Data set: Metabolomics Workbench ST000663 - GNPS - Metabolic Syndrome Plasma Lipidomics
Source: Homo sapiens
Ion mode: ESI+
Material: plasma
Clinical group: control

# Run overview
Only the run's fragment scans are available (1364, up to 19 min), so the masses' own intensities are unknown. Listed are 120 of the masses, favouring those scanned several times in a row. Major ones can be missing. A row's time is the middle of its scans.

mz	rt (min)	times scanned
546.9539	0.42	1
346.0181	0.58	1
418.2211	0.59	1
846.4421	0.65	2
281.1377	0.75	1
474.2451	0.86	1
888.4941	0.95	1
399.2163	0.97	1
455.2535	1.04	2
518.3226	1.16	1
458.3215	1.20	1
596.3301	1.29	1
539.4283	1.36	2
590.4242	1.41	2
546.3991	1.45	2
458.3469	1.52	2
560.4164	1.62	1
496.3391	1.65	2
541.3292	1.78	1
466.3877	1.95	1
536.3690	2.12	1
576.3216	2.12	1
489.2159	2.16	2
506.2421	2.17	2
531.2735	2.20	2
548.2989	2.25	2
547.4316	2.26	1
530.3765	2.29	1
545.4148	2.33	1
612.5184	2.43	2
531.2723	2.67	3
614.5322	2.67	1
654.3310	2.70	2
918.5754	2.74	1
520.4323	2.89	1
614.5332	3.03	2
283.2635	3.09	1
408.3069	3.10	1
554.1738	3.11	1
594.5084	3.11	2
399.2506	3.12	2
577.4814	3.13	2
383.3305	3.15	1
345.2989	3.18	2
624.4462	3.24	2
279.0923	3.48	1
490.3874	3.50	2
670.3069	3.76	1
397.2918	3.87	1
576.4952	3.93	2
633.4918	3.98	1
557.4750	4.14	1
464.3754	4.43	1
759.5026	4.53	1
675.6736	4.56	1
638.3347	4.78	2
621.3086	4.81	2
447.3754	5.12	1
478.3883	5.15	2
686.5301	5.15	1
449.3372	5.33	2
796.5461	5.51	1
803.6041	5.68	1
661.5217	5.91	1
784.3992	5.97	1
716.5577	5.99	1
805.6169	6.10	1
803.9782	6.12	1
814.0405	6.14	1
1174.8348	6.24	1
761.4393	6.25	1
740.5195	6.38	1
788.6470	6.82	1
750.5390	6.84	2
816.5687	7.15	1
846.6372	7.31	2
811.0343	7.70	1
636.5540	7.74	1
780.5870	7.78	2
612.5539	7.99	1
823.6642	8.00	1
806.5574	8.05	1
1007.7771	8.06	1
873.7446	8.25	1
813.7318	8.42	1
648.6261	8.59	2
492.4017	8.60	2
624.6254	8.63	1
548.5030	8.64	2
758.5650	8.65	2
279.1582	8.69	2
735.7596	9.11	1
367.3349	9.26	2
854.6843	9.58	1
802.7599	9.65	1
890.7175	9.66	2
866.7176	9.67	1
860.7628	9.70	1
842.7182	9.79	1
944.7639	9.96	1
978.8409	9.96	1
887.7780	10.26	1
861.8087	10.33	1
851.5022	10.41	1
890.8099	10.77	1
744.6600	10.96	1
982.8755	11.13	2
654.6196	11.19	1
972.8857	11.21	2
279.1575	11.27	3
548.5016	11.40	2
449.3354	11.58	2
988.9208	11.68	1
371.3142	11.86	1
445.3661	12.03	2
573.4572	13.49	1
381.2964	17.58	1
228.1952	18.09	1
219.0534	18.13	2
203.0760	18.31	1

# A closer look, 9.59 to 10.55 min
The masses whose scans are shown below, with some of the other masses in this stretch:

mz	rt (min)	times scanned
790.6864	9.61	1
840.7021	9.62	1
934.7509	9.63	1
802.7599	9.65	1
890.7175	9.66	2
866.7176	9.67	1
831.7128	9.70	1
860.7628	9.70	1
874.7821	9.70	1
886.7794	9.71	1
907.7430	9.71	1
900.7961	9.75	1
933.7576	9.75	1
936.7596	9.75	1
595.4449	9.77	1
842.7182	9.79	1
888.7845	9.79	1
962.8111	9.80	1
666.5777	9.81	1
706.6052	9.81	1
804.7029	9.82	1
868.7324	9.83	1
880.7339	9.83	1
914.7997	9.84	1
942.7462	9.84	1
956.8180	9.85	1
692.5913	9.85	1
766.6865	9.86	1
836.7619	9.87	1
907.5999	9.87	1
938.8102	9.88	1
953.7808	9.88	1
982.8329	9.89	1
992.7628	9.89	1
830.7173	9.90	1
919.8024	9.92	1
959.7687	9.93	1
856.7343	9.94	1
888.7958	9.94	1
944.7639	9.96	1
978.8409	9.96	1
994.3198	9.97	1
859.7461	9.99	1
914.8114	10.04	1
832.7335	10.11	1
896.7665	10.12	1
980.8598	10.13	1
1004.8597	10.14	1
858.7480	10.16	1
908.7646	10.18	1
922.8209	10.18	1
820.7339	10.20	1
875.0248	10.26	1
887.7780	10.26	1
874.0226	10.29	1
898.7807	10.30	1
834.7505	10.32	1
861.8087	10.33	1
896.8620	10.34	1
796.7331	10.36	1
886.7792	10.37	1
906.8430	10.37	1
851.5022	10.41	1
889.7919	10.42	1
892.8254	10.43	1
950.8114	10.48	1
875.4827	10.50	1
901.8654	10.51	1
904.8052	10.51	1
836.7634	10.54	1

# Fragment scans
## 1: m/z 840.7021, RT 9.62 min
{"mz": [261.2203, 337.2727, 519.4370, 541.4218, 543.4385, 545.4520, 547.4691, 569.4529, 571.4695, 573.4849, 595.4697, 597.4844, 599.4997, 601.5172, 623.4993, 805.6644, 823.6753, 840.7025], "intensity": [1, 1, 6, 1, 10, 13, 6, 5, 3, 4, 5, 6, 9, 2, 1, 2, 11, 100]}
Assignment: Tentative composition C53H94NO6+.
Annotated peaks:
261.2203: C18H29O+
337.2727: C21H37O3+
541.4218: C35H57O4+
543.4385: C35H59O4+
547.4691: C35H63O4+
569.4529: C37H61O4+
571.4695: C37H63O4+
573.4849: C37H65O4+
595.4697: C39H63O4+
597.4844: C39H65O4+
599.4997: C39H67O4+
601.5172: C39H69O4+
840.7025: C53H94NO6+ precursor

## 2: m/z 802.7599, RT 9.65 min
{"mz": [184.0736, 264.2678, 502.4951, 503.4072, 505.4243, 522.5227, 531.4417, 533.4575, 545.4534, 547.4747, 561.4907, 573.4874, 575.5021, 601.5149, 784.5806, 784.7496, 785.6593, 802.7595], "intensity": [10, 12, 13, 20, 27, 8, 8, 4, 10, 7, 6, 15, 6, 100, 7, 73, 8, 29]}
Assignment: Tentative composition C52H100NO4+. This scan alone may not settle the call.

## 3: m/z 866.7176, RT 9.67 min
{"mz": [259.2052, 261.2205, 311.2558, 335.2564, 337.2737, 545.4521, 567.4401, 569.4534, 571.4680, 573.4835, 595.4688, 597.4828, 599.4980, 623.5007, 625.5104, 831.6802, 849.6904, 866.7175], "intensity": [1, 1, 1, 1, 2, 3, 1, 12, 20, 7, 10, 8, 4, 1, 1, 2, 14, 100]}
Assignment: Ion formula C55H96NO6+; adduct and structure open.

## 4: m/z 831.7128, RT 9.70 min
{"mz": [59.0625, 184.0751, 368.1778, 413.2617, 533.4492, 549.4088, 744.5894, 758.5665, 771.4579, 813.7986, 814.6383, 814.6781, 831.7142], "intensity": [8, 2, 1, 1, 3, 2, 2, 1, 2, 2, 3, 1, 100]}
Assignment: Tentative composition C51H95N2O6+. Another ion of the same compound would help confirm this.

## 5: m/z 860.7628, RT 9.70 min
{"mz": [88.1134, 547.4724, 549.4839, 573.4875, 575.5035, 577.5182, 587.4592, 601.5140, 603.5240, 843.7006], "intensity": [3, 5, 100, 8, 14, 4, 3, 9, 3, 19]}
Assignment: Ion formula C54H102NO6+; adduct and structure open. This scan alone may not settle the call.

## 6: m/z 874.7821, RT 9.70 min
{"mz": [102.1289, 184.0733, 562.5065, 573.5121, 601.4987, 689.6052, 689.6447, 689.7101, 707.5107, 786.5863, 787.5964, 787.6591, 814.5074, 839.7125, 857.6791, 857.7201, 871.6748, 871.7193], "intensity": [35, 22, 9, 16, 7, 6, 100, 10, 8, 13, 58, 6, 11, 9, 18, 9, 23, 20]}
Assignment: Tentative composition C55H104NO6+. Likely class: Glycerolipids.
Annotated peaks:
562.5065: C32H68NO6+
573.5121: C34H69O6+
689.6052: C44H81O5+
689.6447: C45H85O4+

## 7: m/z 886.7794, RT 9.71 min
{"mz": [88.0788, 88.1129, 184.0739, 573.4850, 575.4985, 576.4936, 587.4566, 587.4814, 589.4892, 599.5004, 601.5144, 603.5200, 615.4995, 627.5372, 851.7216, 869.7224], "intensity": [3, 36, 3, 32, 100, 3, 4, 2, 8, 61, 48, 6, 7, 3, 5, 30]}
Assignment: Ion formula C56H104NO6+; adduct and structure open.

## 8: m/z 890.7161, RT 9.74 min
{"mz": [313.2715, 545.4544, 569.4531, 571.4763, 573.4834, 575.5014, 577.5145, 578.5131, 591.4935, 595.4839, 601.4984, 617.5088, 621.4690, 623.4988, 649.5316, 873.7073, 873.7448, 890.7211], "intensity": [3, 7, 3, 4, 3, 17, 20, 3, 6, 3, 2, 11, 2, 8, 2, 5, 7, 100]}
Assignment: Ion formula C57H96NO6+; adduct and structure open. This scan alone may not settle the call.

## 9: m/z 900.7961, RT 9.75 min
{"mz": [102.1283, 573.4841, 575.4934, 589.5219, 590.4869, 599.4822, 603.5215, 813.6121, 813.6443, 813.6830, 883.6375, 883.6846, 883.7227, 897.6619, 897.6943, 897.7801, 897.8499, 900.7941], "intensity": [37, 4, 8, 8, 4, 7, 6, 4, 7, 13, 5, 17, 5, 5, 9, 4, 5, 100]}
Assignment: Tentative composition C57H106NO6+.

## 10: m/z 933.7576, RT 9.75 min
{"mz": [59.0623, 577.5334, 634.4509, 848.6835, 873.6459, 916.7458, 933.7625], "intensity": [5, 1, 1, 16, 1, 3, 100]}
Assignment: Tentative composition C59H101N2O6+. Another ion of the same compound would help confirm this.
Annotated peaks:
634.4509: C40H60NO5+
848.6835: C54H90NO6+ loss of C5H11N
916.7458: C59H98NO6+ loss of NH3
933.7625: C59H101N2O6+ precursor

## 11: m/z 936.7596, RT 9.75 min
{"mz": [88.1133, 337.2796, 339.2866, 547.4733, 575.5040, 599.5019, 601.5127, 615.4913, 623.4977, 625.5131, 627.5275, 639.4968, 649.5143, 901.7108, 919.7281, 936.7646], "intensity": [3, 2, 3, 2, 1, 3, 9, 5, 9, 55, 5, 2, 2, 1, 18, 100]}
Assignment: Tentative composition C59H102NO7+.

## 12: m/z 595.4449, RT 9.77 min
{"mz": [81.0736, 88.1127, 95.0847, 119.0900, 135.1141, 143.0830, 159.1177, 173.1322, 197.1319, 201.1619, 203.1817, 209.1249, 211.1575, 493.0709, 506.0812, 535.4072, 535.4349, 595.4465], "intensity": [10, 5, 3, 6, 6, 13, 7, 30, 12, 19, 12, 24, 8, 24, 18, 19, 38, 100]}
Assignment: Low-mass fragments fit 159.1177 C12H15+, 88.1127 C5H14N+. No confident formula. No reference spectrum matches.

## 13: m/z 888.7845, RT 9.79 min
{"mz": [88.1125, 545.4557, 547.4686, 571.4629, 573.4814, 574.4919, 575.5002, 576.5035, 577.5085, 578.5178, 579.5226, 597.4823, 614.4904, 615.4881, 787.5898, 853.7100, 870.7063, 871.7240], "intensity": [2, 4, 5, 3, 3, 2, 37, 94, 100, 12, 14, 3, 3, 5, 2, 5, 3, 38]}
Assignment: Tentative composition C56H104NO6+. Likely class: Glycerolipids. The selected precursor is its M+2 isotope peak.

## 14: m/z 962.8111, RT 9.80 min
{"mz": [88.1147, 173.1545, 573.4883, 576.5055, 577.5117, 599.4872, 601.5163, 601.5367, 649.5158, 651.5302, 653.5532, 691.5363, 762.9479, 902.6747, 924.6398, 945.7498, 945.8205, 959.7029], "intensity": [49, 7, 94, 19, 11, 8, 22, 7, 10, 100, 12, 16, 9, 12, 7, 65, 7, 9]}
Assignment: Tentative composition C62H108NO6+. This scan alone may not settle the call.

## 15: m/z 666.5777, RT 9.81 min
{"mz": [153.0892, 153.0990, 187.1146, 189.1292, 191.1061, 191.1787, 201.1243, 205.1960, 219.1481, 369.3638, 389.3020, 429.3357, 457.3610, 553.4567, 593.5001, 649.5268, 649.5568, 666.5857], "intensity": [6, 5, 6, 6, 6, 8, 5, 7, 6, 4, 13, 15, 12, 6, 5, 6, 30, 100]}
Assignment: Ion formula C44H76NO3+; adduct and structure open. This scan alone may not settle the call.

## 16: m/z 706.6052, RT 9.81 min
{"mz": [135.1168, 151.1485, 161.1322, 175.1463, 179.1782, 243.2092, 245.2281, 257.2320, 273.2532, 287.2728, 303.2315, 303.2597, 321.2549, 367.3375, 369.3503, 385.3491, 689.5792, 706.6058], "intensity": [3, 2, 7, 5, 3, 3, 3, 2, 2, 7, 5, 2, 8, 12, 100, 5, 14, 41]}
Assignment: [M+NH4]+ of CE 20:4;O, C47H76O3.
Annotated peaks:
161.1322: C12H17+
287.2728: C21H35+
303.2315: C20H31O2+
367.3375: C27H43+
369.3503: C27H45+
385.3491: C27H45O+

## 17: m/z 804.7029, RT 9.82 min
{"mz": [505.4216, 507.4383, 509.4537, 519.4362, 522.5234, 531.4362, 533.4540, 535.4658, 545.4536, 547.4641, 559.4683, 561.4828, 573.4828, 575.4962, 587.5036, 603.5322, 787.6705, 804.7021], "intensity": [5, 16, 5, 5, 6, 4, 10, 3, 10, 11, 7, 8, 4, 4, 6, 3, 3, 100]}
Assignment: Ion formula C50H94NO6+; adduct and structure open. Likely class: Glycerolipids.
Annotated peaks:
507.4383: C32H59O4+
509.4537: C32H61O4+
522.5234: C34H68NO2+
533.4540: C34H61O4+
545.4536: C35H61O4+
547.4641: C34H61NO4+•
587.5036: C38H67O4+
603.5322: C39H71O4+
804.7021: C50H94NO6+ precursor

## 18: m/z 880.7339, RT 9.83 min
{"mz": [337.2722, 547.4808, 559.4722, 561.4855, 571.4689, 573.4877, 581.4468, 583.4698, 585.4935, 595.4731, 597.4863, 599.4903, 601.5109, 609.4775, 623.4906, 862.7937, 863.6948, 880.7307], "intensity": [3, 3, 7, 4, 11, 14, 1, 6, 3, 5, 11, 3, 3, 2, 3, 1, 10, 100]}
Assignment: Formula only (level 4): ion C56H98NO6+; adduct uncertain.
Annotated peaks:
337.2722: C21H37O3+
559.4722: C36H63O4+
561.4855: C36H65O4+
571.4689: C37H63O4+
573.4877: C37H65O4+
581.4468: C37H59NO4+•
583.4698: C38H63O4+
595.4731: C39H63O4+
597.4863: C39H65O4+
601.5109: C38H67NO4+•
609.4775: C39H63NO4+•
623.4906: C40H65NO4+•
880.7307: C56H98NO6+ precursor

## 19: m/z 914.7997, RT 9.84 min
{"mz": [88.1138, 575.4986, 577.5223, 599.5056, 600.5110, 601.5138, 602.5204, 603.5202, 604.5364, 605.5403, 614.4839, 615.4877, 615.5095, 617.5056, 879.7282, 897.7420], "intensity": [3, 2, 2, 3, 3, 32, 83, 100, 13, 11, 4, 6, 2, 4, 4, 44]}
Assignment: Tentative composition C58H106NO6+. The selected precursor is its M+2 isotope peak.

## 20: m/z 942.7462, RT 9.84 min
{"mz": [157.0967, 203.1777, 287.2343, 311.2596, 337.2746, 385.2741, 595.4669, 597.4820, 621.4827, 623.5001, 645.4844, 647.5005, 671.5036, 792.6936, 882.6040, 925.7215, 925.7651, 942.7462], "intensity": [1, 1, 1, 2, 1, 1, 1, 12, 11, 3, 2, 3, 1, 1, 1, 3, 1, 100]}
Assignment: Precursor ion composition C61H100NO6+; no structure assigned.
Annotated peaks:
311.2596: C19H35O3+
337.2746: C21H37O3+
385.2741: C25H37O3+
623.5001: C41H67O4+
645.4844: C43H65O4+
647.5005: C43H67O4+
671.5036: C45H67O4+
792.6936: C52H90NO4+
942.7462: C61H100NO6+ precursor

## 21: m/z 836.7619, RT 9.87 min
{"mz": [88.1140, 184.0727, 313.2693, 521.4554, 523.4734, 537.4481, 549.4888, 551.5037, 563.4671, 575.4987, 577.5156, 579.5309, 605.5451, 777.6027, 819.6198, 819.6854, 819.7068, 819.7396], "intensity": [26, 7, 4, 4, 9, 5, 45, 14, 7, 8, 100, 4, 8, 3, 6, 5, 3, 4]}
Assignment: Ion formula C52H102NO6+; adduct and structure open. Likely class: Glycerolipids.
Annotated peaks:
523.4734: C33H63O4+
537.4481: C33H61O5+
549.4888: C35H65O4+
551.5037: C35H67O4+
577.5156: C37H69O4+

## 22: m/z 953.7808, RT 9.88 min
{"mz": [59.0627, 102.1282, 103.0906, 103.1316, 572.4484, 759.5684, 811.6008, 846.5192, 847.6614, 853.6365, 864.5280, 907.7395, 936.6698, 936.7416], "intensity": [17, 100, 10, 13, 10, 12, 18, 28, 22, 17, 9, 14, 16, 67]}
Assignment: Tentative composition C59H105N2O7+. Another ion of the same compound would help confirm this.

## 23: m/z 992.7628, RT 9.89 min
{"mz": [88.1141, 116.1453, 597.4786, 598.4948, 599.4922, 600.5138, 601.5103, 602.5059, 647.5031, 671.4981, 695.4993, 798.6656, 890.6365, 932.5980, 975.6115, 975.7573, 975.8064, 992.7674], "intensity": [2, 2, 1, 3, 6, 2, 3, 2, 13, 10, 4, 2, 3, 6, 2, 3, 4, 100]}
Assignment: Ion formula C65H102NO6+; adduct and structure open. Likely class: Glycerolipids.
Annotated peaks:
599.4922: C38H65NO4+•
600.5138: C42H66NO+
601.5103: C38H67NO4+•
602.5059: C42H66O2+•
647.5031: C43H67O4+
695.4993: C47H67O4+
798.6656: C50H88NO6+
890.6365: C59H86O6+•
992.7674: C65H102NO6+ precursor

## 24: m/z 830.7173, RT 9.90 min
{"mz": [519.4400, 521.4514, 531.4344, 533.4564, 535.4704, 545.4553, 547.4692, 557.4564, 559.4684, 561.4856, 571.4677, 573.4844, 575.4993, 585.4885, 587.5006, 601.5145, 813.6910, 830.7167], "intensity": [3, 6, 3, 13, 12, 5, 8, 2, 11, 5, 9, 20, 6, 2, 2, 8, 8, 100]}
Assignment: The ion is best explained as C52H96NO6+.
Annotated peaks:
519.4400: C33H59O4+
533.4564: C34H61O4+
535.4704: C34H63O4+
545.4553: C35H61O4+
547.4692: C35H63O4+
557.4564: C36H61O4+
561.4856: C36H65O4+
573.4844: C37H65O4+
585.4885: C38H65O4+
587.5006: C38H67O4+
830.7167: C52H96NO6+ precursor

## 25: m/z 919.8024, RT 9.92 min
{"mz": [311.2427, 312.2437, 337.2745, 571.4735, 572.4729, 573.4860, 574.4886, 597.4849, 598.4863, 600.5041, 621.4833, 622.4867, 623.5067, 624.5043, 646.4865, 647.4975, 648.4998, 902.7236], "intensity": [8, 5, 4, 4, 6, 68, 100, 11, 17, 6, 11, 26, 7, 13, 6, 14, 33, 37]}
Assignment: Tentative composition C57H108NO7+. The selected precursor is its M+1 isotope peak.

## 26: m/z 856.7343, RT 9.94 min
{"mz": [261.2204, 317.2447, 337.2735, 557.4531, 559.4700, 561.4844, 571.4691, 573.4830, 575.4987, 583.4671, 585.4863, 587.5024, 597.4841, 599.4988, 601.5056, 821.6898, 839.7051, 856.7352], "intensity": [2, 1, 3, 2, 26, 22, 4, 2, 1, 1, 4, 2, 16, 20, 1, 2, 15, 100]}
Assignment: Ion formula C54H98NO6+; adduct and structure open. Likely class: Glycerolipids.
Annotated peaks:
261.2204: C18H29O+
337.2735: C21H37O3+
557.4531: C36H61O4+
559.4700: C36H63O4+
561.4844: C36H65O4+
571.4691: C37H63O4+
585.4863: C38H65O4+
587.5024: C38H67O4+
597.4841: C39H65O4+
856.7352: C54H98NO6+ precursor

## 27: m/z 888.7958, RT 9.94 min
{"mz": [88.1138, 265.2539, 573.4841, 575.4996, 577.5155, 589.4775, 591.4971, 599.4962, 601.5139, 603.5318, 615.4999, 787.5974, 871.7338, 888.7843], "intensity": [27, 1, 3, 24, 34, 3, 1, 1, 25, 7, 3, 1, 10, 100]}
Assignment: Tentative composition C56H106NO6+. This scan alone may not settle the call.

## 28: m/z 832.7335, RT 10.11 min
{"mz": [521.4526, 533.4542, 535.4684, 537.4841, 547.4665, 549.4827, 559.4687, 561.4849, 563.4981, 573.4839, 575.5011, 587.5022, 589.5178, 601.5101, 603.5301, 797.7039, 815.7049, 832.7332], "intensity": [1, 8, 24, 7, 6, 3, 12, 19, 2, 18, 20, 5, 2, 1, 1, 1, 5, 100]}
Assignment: Ion formula C52H98NO6+; adduct and structure open. Likely class: Glycerolipids.
Annotated peaks:
533.4542: C34H61O4+
559.4687: C36H63O4+
561.4849: C36H65O4+
575.5011: C37H67O4+
587.5022: C38H67O4+
589.5178: C38H69O4+
797.7039: C52H93O5+ loss of H2O + NH3
832.7332: C52H98NO6+ precursor

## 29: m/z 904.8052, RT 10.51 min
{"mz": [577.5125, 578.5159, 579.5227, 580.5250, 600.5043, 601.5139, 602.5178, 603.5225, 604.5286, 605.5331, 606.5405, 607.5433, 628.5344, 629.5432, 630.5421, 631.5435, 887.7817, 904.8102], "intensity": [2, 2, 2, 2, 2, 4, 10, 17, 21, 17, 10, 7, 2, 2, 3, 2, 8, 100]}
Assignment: Neutral losses: NH3 to 887.7817. No confident formula. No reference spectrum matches. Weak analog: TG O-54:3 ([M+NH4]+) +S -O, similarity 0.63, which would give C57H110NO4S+.

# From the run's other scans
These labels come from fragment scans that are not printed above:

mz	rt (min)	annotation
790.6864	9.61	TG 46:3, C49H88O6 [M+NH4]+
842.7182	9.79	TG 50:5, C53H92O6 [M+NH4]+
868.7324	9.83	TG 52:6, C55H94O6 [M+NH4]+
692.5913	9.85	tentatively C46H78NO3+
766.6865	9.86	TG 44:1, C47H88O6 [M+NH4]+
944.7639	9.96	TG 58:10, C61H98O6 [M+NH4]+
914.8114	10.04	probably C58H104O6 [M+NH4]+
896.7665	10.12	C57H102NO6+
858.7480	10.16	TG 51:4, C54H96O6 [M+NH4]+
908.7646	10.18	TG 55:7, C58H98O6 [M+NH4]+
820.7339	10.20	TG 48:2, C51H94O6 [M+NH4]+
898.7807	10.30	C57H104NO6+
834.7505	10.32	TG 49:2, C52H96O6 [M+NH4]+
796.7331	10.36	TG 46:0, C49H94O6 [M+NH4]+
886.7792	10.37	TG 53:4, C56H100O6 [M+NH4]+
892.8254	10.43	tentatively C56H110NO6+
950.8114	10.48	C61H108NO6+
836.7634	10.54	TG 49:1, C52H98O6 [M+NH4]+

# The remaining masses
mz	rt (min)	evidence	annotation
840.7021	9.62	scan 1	tentatively C53H94NO6+
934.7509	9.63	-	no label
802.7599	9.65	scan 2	tentatively C52H100NO4+
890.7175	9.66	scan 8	probably C57H96NO6+
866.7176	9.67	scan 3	probably C55H96NO6+
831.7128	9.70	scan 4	tentatively C51H95N2O6+
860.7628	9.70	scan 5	probably C54H102NO6+
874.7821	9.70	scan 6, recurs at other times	tentatively C55H104NO6+ (perhaps background, or a peak's tail)
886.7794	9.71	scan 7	probably C56H104NO6+
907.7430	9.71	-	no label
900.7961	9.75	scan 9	tentatively C57H106NO6+
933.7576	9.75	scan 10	tentatively C59H101N2O6+
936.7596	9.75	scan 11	tentatively C59H102NO7+
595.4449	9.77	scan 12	no label
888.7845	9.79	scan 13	perhaps an isotope peak of C56H104NO6+
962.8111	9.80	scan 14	tentatively C62H108NO6+
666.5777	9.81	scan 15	probably C44H76NO3+
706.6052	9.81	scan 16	CE 20:4;O, C47H76O3 [M+NH4]+
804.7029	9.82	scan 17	C50H94NO6+
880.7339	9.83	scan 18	C56H98NO6+
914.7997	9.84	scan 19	perhaps an isotope peak of C58H106NO6+
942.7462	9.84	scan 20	C61H100NO6+
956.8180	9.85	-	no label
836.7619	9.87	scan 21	C52H102NO6+
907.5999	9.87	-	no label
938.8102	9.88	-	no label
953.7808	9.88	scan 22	tentatively C59H105N2O7+
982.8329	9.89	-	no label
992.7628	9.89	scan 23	C65H102NO6+
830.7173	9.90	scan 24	C52H96NO6+
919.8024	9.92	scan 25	perhaps an isotope peak of C57H108NO7+
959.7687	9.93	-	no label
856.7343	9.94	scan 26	C54H98NO6+
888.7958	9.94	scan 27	tentatively C56H106NO6+
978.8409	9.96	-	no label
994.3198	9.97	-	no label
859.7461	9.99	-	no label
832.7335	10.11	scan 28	C52H98NO6+
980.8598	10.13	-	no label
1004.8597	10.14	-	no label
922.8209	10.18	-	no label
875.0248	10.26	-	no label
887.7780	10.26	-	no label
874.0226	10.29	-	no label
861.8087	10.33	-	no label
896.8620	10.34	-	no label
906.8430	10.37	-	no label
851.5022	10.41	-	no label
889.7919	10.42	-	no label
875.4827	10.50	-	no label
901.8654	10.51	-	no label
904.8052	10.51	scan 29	no label